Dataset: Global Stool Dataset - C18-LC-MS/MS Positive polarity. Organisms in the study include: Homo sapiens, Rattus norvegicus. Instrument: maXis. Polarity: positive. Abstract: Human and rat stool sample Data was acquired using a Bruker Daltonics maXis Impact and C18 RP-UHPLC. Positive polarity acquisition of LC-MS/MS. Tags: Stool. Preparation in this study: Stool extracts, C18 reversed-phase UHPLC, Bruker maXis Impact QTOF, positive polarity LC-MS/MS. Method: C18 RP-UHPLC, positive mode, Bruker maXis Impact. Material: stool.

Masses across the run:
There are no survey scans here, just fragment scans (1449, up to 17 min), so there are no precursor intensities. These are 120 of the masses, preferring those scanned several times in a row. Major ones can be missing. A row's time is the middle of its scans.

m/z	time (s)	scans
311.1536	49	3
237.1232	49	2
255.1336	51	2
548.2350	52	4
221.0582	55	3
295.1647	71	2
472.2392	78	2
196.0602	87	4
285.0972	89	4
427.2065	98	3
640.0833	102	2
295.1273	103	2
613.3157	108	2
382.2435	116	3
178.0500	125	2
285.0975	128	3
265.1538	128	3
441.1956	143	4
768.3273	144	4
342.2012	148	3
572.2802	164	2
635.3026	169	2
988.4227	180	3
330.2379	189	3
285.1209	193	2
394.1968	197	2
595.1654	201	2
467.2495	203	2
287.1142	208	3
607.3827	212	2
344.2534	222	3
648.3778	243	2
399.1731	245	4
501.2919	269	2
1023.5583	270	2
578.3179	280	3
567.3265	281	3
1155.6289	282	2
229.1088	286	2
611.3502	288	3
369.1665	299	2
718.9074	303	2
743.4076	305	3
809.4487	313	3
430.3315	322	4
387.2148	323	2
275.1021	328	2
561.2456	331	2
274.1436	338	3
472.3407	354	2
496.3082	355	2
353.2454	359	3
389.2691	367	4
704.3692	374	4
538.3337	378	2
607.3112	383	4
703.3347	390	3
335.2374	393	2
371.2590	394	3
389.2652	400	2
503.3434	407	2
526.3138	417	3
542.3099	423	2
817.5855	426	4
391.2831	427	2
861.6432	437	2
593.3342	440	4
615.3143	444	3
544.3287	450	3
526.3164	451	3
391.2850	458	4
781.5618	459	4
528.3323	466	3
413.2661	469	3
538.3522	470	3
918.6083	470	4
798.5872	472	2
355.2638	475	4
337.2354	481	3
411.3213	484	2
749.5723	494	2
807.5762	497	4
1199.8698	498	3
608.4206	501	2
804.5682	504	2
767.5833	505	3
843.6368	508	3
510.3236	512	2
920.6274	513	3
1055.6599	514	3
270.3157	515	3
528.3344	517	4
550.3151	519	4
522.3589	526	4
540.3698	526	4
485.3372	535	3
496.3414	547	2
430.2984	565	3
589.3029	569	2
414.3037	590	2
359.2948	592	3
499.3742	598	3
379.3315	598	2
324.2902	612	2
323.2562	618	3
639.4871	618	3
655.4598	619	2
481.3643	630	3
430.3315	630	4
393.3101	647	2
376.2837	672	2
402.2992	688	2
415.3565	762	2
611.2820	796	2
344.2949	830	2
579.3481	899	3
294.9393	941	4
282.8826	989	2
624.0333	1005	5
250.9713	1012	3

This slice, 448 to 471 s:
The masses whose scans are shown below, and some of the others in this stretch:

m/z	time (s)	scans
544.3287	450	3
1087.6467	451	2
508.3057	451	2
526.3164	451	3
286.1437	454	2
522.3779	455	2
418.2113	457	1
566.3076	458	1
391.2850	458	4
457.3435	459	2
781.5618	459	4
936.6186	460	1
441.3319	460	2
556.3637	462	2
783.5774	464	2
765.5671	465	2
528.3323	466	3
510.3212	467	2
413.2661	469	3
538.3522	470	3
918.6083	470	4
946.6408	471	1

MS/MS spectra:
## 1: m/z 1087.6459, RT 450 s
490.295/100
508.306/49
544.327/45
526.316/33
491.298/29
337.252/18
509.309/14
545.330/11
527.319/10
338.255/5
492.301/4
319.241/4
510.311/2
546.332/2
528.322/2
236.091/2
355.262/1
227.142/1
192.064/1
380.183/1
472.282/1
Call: Composition C62H91N2O14+; not identified further. Class: Steroids and steroid derivatives.
Peaks: 337.252 C24H33O+

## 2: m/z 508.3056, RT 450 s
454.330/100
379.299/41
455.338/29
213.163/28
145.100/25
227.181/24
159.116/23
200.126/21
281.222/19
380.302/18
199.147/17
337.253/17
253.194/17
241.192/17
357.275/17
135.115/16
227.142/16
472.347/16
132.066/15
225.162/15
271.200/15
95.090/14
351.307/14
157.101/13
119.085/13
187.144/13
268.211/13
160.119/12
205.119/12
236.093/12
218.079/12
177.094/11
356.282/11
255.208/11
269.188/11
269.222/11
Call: By mass alone: 159.116 C12H15+, 157.101 C12H13+.

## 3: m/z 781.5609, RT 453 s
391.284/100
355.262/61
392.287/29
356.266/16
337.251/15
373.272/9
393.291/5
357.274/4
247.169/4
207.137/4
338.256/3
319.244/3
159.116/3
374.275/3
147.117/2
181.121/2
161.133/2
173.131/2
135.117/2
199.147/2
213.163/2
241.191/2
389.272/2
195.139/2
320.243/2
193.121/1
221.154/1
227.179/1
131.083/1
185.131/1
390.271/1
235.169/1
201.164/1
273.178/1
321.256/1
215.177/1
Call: Composition C48H77O8+; not identified further. Class: Steroids and steroid derivatives.
Peaks: 337.251 C24H33O+; 355.262 C24H35O2+; 357.274 C24H37O2+; 373.272 C24H37O3+; 391.284 C24H39O4+

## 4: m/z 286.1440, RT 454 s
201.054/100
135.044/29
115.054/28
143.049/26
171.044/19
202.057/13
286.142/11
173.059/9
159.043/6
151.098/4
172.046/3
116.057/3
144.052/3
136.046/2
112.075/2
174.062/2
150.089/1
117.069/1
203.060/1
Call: [M+H]+ of Piperine (C17H19NO3); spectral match. O=C(C=CC=Cc1ccc2c(c1)OCO2)N1CCCCC1. Compound class: Alkaloids and derivatives.
Peaks: 112.075 C6H10NO+ (piece *C(=O)N1CCCCC1); 115.054 C9H7+ loss of C8H13NO3; 117.069 C9H9+ loss of C8H11NO3; 135.044 C8H7O2+ loss of C9H13NO; 143.049 C10H7O+ loss of C7H13NO2; 150.089 C9H12NO+ loss of C8H8O2; 159.043 C10H7O2+ loss of C7H13NO; 171.044 C11H7O2+ loss of C6H13NO; 173.059 C11H9O2+ (piece *C=CC=Cc1ccc2c(c1)OCO2); 201.054 C12H9O3+ (piece *C(=O)C=CC=Cc1ccc2c(c1)OCO2); 286.142 C17H20NO3+ precursor

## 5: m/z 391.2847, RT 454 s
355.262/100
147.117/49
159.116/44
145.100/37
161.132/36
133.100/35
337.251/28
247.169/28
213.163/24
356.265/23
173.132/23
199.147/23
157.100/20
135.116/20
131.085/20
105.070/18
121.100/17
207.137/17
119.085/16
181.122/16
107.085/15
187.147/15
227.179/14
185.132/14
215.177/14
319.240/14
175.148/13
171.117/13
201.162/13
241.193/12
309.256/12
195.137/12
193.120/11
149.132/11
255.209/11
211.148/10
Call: Composition C24H39O4+; not identified further. Class: Steroids and steroid derivatives. Possibly formed in the source.
Peaks: 105.070 C8H9+; 107.085 C8H11+; 119.085 C9H11+; 121.100 C9H13+; 131.085 C10H11+; 133.100 C10H13+; 135.116 C10H15+; 145.100 C11H13+; 147.117 C11H15+; 149.132 C11H17+; 157.100 C12H13+; 159.116 C12H15+; 161.132 C12H17+; 171.117 C13H15+; 173.132 C13H17+; 175.148 C13H19+; 181.122 C11H17O2+; 185.132 C14H17+; 187.147 C14H19+; 193.120 C12H17O2+ loss of C12H22O2; 195.137 C12H19O2+ loss of C12H20O2; 199.147 C15H19+ loss of C9H20O4; 201.162 C15H21+ loss of C9H18O4; 207.137 C13H19O2+ loss of C11H20O2; 211.148 C16H19+; 213.163 C16H21+ loss of C8H18O4; 215.177 C16H23+ loss of C8H16O4; 227.179 C17H23+ loss of C7H16O4; 241.193 C18H25+ loss of C6H14O4; 247.169 C16H23O2+ loss of C8H16O2; 255.209 C19H27+ loss of C5H12O4; 309.256 C23H33+; 319.240 C24H31+; 337.251 C24H33O+ loss of 3 H2O; 355.262 C24H35O2+ loss of 2 H2O

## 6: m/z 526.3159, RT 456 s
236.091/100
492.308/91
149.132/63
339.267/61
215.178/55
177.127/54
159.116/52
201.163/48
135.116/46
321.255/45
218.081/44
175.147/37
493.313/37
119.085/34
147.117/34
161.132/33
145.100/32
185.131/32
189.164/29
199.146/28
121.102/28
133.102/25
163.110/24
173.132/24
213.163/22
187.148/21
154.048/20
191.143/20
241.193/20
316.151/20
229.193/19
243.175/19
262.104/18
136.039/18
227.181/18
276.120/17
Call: Composition C31H44NO6+; not identified further. This ion alone may not settle the call.
Peaks: 119.085 C9H11+; 121.102 C9H13+; 133.102 C10H13+; 135.116 C10H15+; 136.039 C7H6NO2+; 145.100 C11H13+; 147.117 C11H15+; 149.132 C11H17+; 154.048 C7H8NO3+; 159.116 C12H15+; 161.132 C12H17+; 163.110 C11H15O+; 173.132 C13H17+; 175.147 C13H19+; 177.127 C12H17O+; 185.131 C14H17+; 187.148 C14H19+; 189.164 C14H21+; 191.143 C13H19O+; 199.146 C15H19+; 201.163 C15H21+; 213.163 C16H21+; 215.178 C16H23+; 218.081 C12H12NO3+; 229.193 C17H25+; 236.091 C12H14NO4+; 241.193 C18H25+; 243.175 C17H23O+; 262.104 C14H16NO4+; 276.120 C15H18NO4+; 316.151 C18H22NO4+; 321.255 C24H33+; 339.267 C24H35O+ loss of C7H9NO5

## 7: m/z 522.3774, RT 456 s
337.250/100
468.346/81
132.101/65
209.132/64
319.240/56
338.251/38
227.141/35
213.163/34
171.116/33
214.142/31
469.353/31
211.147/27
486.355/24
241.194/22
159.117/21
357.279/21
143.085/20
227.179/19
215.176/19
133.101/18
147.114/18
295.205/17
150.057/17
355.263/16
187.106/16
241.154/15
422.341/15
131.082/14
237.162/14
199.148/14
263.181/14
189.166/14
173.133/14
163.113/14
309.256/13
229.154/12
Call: Level 3: C30H51NO6 | [M+H]+ | Leucocholic acid or isomer | N(C(=O)CCC(C)C1CCC2C3C(O)CC4CC(O)CCC4(C)C3CC(O)C12C)C(CC(C)C)C(=O)O.
Peaks: 132.101 C6H14NO2+; 159.117 C12H15+; 171.116 C13H15+; 173.133 C13H17+; 199.148 C15H19+; 209.132 C16H17+; 211.147 C16H19+; 213.163 C16H21+; 214.142 C11H20NO3+; 227.141 C16H19O+; 227.179 C17H23+; 237.162 C18H21+; 241.194 C18H25+; 422.341 C29H44NO+; 468.346 C30H46NO3+ loss of 3 H2O; 469.353 C27H49O6+ loss of C3H3N; 486.355 C30H48NO4+ loss of 2 H2O

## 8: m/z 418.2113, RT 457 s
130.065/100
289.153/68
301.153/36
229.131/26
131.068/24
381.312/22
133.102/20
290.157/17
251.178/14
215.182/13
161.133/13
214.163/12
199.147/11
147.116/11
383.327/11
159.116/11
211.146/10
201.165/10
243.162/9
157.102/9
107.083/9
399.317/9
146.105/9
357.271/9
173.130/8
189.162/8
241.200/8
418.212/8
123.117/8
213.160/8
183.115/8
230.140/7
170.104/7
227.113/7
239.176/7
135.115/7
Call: Ion C25H28N3O3+, likely [M+H]+ of C25H27N3O3; structure open.
Peaks: 123.117 C9H15+; 130.065 C9H8N+; 133.102 C10H13+; 135.115 C10H15+; 147.116 C11H15+; 157.102 C12H13+; 159.116 C12H15+; 161.133 C12H17+; 173.130 C13H17+; 183.115 C14H15+; 189.162 C14H21+; 199.147 C15H19+; 201.165 C15H21+; 211.146 C16H19+; 213.160 C11H21N2O2+; 229.131 C14H17N2O+ loss of C11H11NO2; 251.178 C19H23+ loss of C6H5N3O3; 289.153 C16H21N2O3+ loss of C9H7N; 301.153 C17H21N2O3+ loss of C8H7N; 418.212 C25H28N3O3+ precursor

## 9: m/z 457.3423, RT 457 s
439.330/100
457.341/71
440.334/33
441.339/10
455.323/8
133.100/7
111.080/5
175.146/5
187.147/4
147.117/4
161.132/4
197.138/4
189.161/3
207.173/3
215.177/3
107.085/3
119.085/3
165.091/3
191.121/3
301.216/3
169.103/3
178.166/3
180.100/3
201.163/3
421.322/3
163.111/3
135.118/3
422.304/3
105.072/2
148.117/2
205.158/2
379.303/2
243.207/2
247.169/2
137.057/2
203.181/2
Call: Best ion formula, uncertain: C28H45N2O3+.
Peaks: 111.080 C7H11O+; 133.100 C10H13+; 175.146 C13H19+; 439.330 C28H43N2O2+ loss of H2O; 457.341 C28H45N2O3+ precursor

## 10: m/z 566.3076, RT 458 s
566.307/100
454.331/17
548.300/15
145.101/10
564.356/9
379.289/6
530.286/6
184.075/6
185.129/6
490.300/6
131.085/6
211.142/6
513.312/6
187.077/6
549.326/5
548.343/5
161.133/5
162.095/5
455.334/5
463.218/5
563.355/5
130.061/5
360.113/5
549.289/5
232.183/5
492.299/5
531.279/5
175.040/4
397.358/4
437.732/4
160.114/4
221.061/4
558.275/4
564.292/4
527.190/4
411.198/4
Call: Mass differences fit 2 H2O to 530.286. By mass alone: 145.101 C11H13+, 131.085 C10H11+. Tentative formulas, best first: C28H49NNaO7S+ 0.21.

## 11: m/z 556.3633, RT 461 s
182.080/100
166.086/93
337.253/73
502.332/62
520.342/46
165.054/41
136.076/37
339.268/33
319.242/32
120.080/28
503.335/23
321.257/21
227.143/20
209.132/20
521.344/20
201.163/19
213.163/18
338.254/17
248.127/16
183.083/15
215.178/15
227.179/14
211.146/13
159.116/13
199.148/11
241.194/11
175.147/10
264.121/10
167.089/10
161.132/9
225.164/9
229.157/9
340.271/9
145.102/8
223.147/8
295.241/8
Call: Ion C33H50NO6+, likely [M+H]+ of C33H49NO6; structure open. Class: Steroids and steroid derivatives.
Structure candidates for C33H49NO6 [M+H]+, most likely first: Tyr-DCA, CC(CCC(=O)NC(Cc1ccc(O)cc1)C(=O)O)C1CCC2C3CCC4CC(O)CCC4(C)C3CC(O)C12C 7%; Tyr-CDCA, CC(CCC(=O)NC(Cc1ccc(O)cc1)C(=O)O)C1CCC2C3C(O)CC4CC(O)CCC4(C)C3CCC12C 3%; not listed 90%
Peaks: 120.080 C8H10N+; 136.076 C8H10NO+; 145.102 C11H13+; 159.116 C12H15+; 161.132 C12H17+; 165.054 C9H9O3+; 166.086 C9H12NO2+; 175.147 C13H19+; 182.080 C9H12NO3+; 199.148 C15H19+; 201.163 C15H21+; 209.132 C16H17+; 211.146 C16H19+; 213.163 C16H21+; 215.178 C16H23+; 223.147 C17H19+; 225.164 C17H21+; 227.143 C16H19O+; 227.179 C17H23+; 229.157 C16H21O+; 241.194 C18H25+; 248.127 C14H18NO3+; 264.121 C14H18NO4+; 295.241 C22H31+; 319.242 C24H31+; 321.257 C24H33+; 337.253 C24H33O+; 339.268 C24H35O+; 502.332 C33H44NO3+ loss of 3 H2O; 520.342 C33H46NO4+ loss of 2 H2O

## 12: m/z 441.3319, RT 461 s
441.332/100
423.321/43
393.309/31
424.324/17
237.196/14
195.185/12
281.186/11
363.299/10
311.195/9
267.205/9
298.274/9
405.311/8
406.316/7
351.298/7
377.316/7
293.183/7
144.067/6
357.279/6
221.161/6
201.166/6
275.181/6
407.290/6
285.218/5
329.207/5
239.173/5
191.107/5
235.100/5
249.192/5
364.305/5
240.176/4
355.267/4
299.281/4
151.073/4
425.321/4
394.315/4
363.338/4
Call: Best ion formula, uncertain: C24H45N2O5+.
Peaks: 151.073 C9H11O2+; 191.107 C12H15O2+; 195.185 C12H23N2+; 237.196 C14H25N2O+; 239.173 C13H23N2O2+; 240.176 C17H22N+; 267.205 C15H27N2O2+ loss of C9H18O3; 281.186 C15H25N2O3+ loss of C9H20O2; 285.218 C15H29N2O3+ loss of C9H16O2; 298.274 C18H36NO2+ loss of C6H9NO3; 311.195 C16H27N2O4+ loss of C8H18O; 329.207 C16H29N2O5+ loss of C8H16; 351.298 C21H39N2O2+ loss of C3H6O3; 363.299 C22H39N2O2+ loss of C2H6O3; 363.338 C23H43N2O+ loss of CH2O4; 377.316 C23H41N2O2+ loss of CH2O2 + H2O; 393.309 C23H41N2O3+ loss of CH4O2; 405.311 C24H41N2O3+ loss of 2 H2O; 407.290 C23H39N2O4+; 423.321 C24H43N2O4+ loss of H2O; 441.332 C24H45N2O5+ precursor

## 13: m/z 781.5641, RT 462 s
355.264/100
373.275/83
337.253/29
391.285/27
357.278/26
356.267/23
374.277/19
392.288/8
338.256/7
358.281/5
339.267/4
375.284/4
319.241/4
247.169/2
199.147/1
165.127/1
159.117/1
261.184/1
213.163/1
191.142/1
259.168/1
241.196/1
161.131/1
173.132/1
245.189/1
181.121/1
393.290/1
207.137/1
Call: Composition C48H77O8+; not identified further. Class: Steroids and steroid derivatives.
Peaks: 337.253 C24H33O+; 355.264 C24H35O2+; 357.278 C24H37O2+; 373.275 C24H37O3+; 391.285 C24H39O4+

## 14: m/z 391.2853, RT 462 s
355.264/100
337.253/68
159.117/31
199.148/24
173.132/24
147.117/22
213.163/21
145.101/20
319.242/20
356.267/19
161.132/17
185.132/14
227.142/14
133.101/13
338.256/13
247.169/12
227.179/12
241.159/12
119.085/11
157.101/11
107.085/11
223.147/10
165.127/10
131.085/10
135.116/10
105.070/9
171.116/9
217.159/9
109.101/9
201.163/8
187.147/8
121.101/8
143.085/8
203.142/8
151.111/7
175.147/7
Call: Composition C24H39O4+; not identified further. Class: Steroids and steroid derivatives. Possibly formed in the source.
Peaks: 105.070 C8H9+; 107.085 C8H11+; 109.101 C8H13+; 119.085 C9H11+; 121.101 C9H13+; 131.085 C10H11+; 133.101 C10H13+; 135.116 C10H15+; 143.085 C11H11+; 145.101 C11H13+; 147.117 C11H15+; 151.111 C10H15O+; 157.101 C12H13+; 159.117 C12H15+; 161.132 C12H17+; 165.127 C11H17O+; 171.116 C13H15+; 173.132 C13H17+; 175.147 C13H19+; 185.132 C14H17+; 187.147 C14H19+; 199.148 C15H19+ loss of C9H20O4; 201.163 C15H21+ loss of C9H18O4; 203.142 C14H19O+ loss of C10H20O3; 213.163 C16H21+ loss of C8H18O4; 217.159 C15H21O+ loss of C9H18O3; 227.179 C17H23+ loss of C7H16O4; 247.169 C16H23O2+ loss of C8H16O2; 319.242 C24H31+; 337.253 C24H33O+ loss of 3 H2O; 355.264 C24H35O2+ loss of 2 H2O

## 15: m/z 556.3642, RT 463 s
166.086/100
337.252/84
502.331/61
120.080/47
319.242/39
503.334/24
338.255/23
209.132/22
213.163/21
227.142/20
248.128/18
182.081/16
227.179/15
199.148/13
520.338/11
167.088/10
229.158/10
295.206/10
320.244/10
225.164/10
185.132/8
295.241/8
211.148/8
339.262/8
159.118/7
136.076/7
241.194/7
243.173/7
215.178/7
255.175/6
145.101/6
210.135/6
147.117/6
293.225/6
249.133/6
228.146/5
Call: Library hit: Phe-CA; C33H49NO6; [M+H]+; CC(CCC(=O)NC(Cc1ccccc1)C(=O)O)C1CCC2C3C(O)CC4CC(O)CCC4(C)C3CC(O)C12C.
Peaks: 120.080 C8H10N+ phenylalanine immonium; 145.101 C11H13+; 147.117 C11H15+; 166.086 C9H12NO2+ (piece *NC(Cc1ccccc1)C(=O)O); 185.132 C14H17+; 199.148 C15H19+; 209.132 C16H17+; 211.148 C16H19+; 213.163 C16H21+; 225.164 C17H21+; 227.142 C16H19O+; 227.179 C17H23+; 229.158 C16H21O+; 241.194 C18H25+; 243.173 C17H23O+; 248.128 C14H18NO3+ (piece *C(C)CCC(=O)NC(Cc1ccccc1)C(=O)O); 255.175 C18H23O+; 293.225 C22H29+; 295.206 C21H27O+; 295.241 C22H31+; 319.242 C24H31+; 337.252 C24H33O+; 502.331 C33H44NO3+ loss of 3 H2O; 520.338 C33H46NO4+ loss of 2 H2O

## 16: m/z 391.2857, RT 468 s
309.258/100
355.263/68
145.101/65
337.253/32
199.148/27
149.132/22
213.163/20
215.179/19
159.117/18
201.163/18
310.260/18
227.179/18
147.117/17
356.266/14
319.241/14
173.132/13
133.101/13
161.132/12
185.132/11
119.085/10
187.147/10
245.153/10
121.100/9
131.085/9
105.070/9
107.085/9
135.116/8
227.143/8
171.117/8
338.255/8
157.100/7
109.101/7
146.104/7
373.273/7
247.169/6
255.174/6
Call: [M+H]+ of 12-Ketolithocholic acid (C24H38O4); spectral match. C(C)(CCC(=O)O)C1CCC2C3CCC4CC(O)CCC4(C)C3CC(=O)C12C. (Lipids and lipid-like molecules / Steroids and steroid derivatives).
Peaks: 105.070 C8H9+; 107.085 C8H11+; 109.101 C8H13+; 119.085 C9H11+; 121.100 C9H13+; 131.085 C10H11+; 133.101 C10H13+; 135.116 C10H15+; 145.101 C11H13+; 147.117 C11H15+; 149.132 C11H17+; 157.100 C12H13+; 159.117 C12H15+; 161.132 C12H17+; 171.117 C13H15+; 173.132 C13H17+; 185.132 C14H17+; 187.147 C14H19+; 199.148 C15H19+ loss of C9H20O4; 201.163 C15H21+ loss of C9H18O4; 213.163 C16H21+ loss of C8H18O4; 215.179 C16H23+ loss of C8H16O4; 227.179 C17H23+ loss of C7H16O4; 245.153 C16H21O2+ loss of C8H18O2; 309.258 C23H33+; 319.241 C24H31+; 337.253 C24H33O+ loss of 3 H2O; 355.263 C24H35O2+ loss of 2 H2O; 373.273 C24H37O3+ loss of H2O

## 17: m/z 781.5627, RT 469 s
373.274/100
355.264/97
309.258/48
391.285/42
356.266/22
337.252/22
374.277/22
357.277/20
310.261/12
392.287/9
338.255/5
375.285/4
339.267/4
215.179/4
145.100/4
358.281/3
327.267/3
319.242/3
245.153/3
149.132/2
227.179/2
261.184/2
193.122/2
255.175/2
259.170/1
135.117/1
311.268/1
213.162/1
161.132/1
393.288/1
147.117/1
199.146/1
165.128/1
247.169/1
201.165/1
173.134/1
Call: Comes out with scan 16, and together they fit one molecule, C24H38O4, as [M+H]+ there and [2M+H]+ here. So this ion is probably C48H77O8+.
Peaks: 309.258 C23H33+; 337.252 C24H33O+; 355.264 C24H35O2+; 357.277 C24H37O2+; 373.274 C24H37O3+; 391.285 C24H39O4+

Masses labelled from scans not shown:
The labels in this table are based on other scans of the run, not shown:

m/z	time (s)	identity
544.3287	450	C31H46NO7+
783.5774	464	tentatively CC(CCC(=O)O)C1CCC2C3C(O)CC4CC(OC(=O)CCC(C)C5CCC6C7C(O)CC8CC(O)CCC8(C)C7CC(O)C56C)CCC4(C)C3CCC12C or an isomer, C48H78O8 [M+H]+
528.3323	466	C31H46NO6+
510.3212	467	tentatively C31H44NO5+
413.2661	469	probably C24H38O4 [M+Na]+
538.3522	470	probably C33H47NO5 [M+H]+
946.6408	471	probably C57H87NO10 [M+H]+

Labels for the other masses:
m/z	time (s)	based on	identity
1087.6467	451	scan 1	C62H91N2O14+
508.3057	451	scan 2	no label
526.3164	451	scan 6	probably C31H44NO6+
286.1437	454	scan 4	putatively Piperine, C17H19NO3 [M+H]+
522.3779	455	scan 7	tentatively Leucocholic acid or an isomer, C30H51NO6 [M+H]+
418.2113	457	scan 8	probably C25H27N3O3 [M+H]+
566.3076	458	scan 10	no label
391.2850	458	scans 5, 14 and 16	putatively 12-Ketolithocholic acid, C24H38O4 [M+H]+
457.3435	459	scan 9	tentatively C28H45N2O3+
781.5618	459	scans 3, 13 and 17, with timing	probably [2M+H]+ of the molecule that gives 391.2850 (putatively 12-Ketolithocholic acid)
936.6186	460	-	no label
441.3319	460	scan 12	tentatively C24H45N2O5+
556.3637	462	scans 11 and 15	putatively Phe-CA, C33H49NO6 [M+H]+
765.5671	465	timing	probably [M+H-H2O]+ of the molecule that gives 783.5774 (C48H78O8)
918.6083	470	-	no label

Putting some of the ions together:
- At 458 s, 2 masses probably come from one molecule, putatively 12-Ketolithocholic acid (C24H38O4): 391.2850 [M+H]+ and 781.5618 [2M+H]+.
- At 464 s, 2 masses probably come from one molecule, tentatively CC(CCC(=O)O)C1CCC2C3C(O)CC4CC(OC(=O)CCC(C)C5CCC6C7C(O)CC8CC(O)CCC8(C)C7CC(O)C56C)CCC4(C)C3CCC12C or an isomer (C48H78O8): 783.5774 [M+H]+ and 765.5671 [M+H-H2O]+.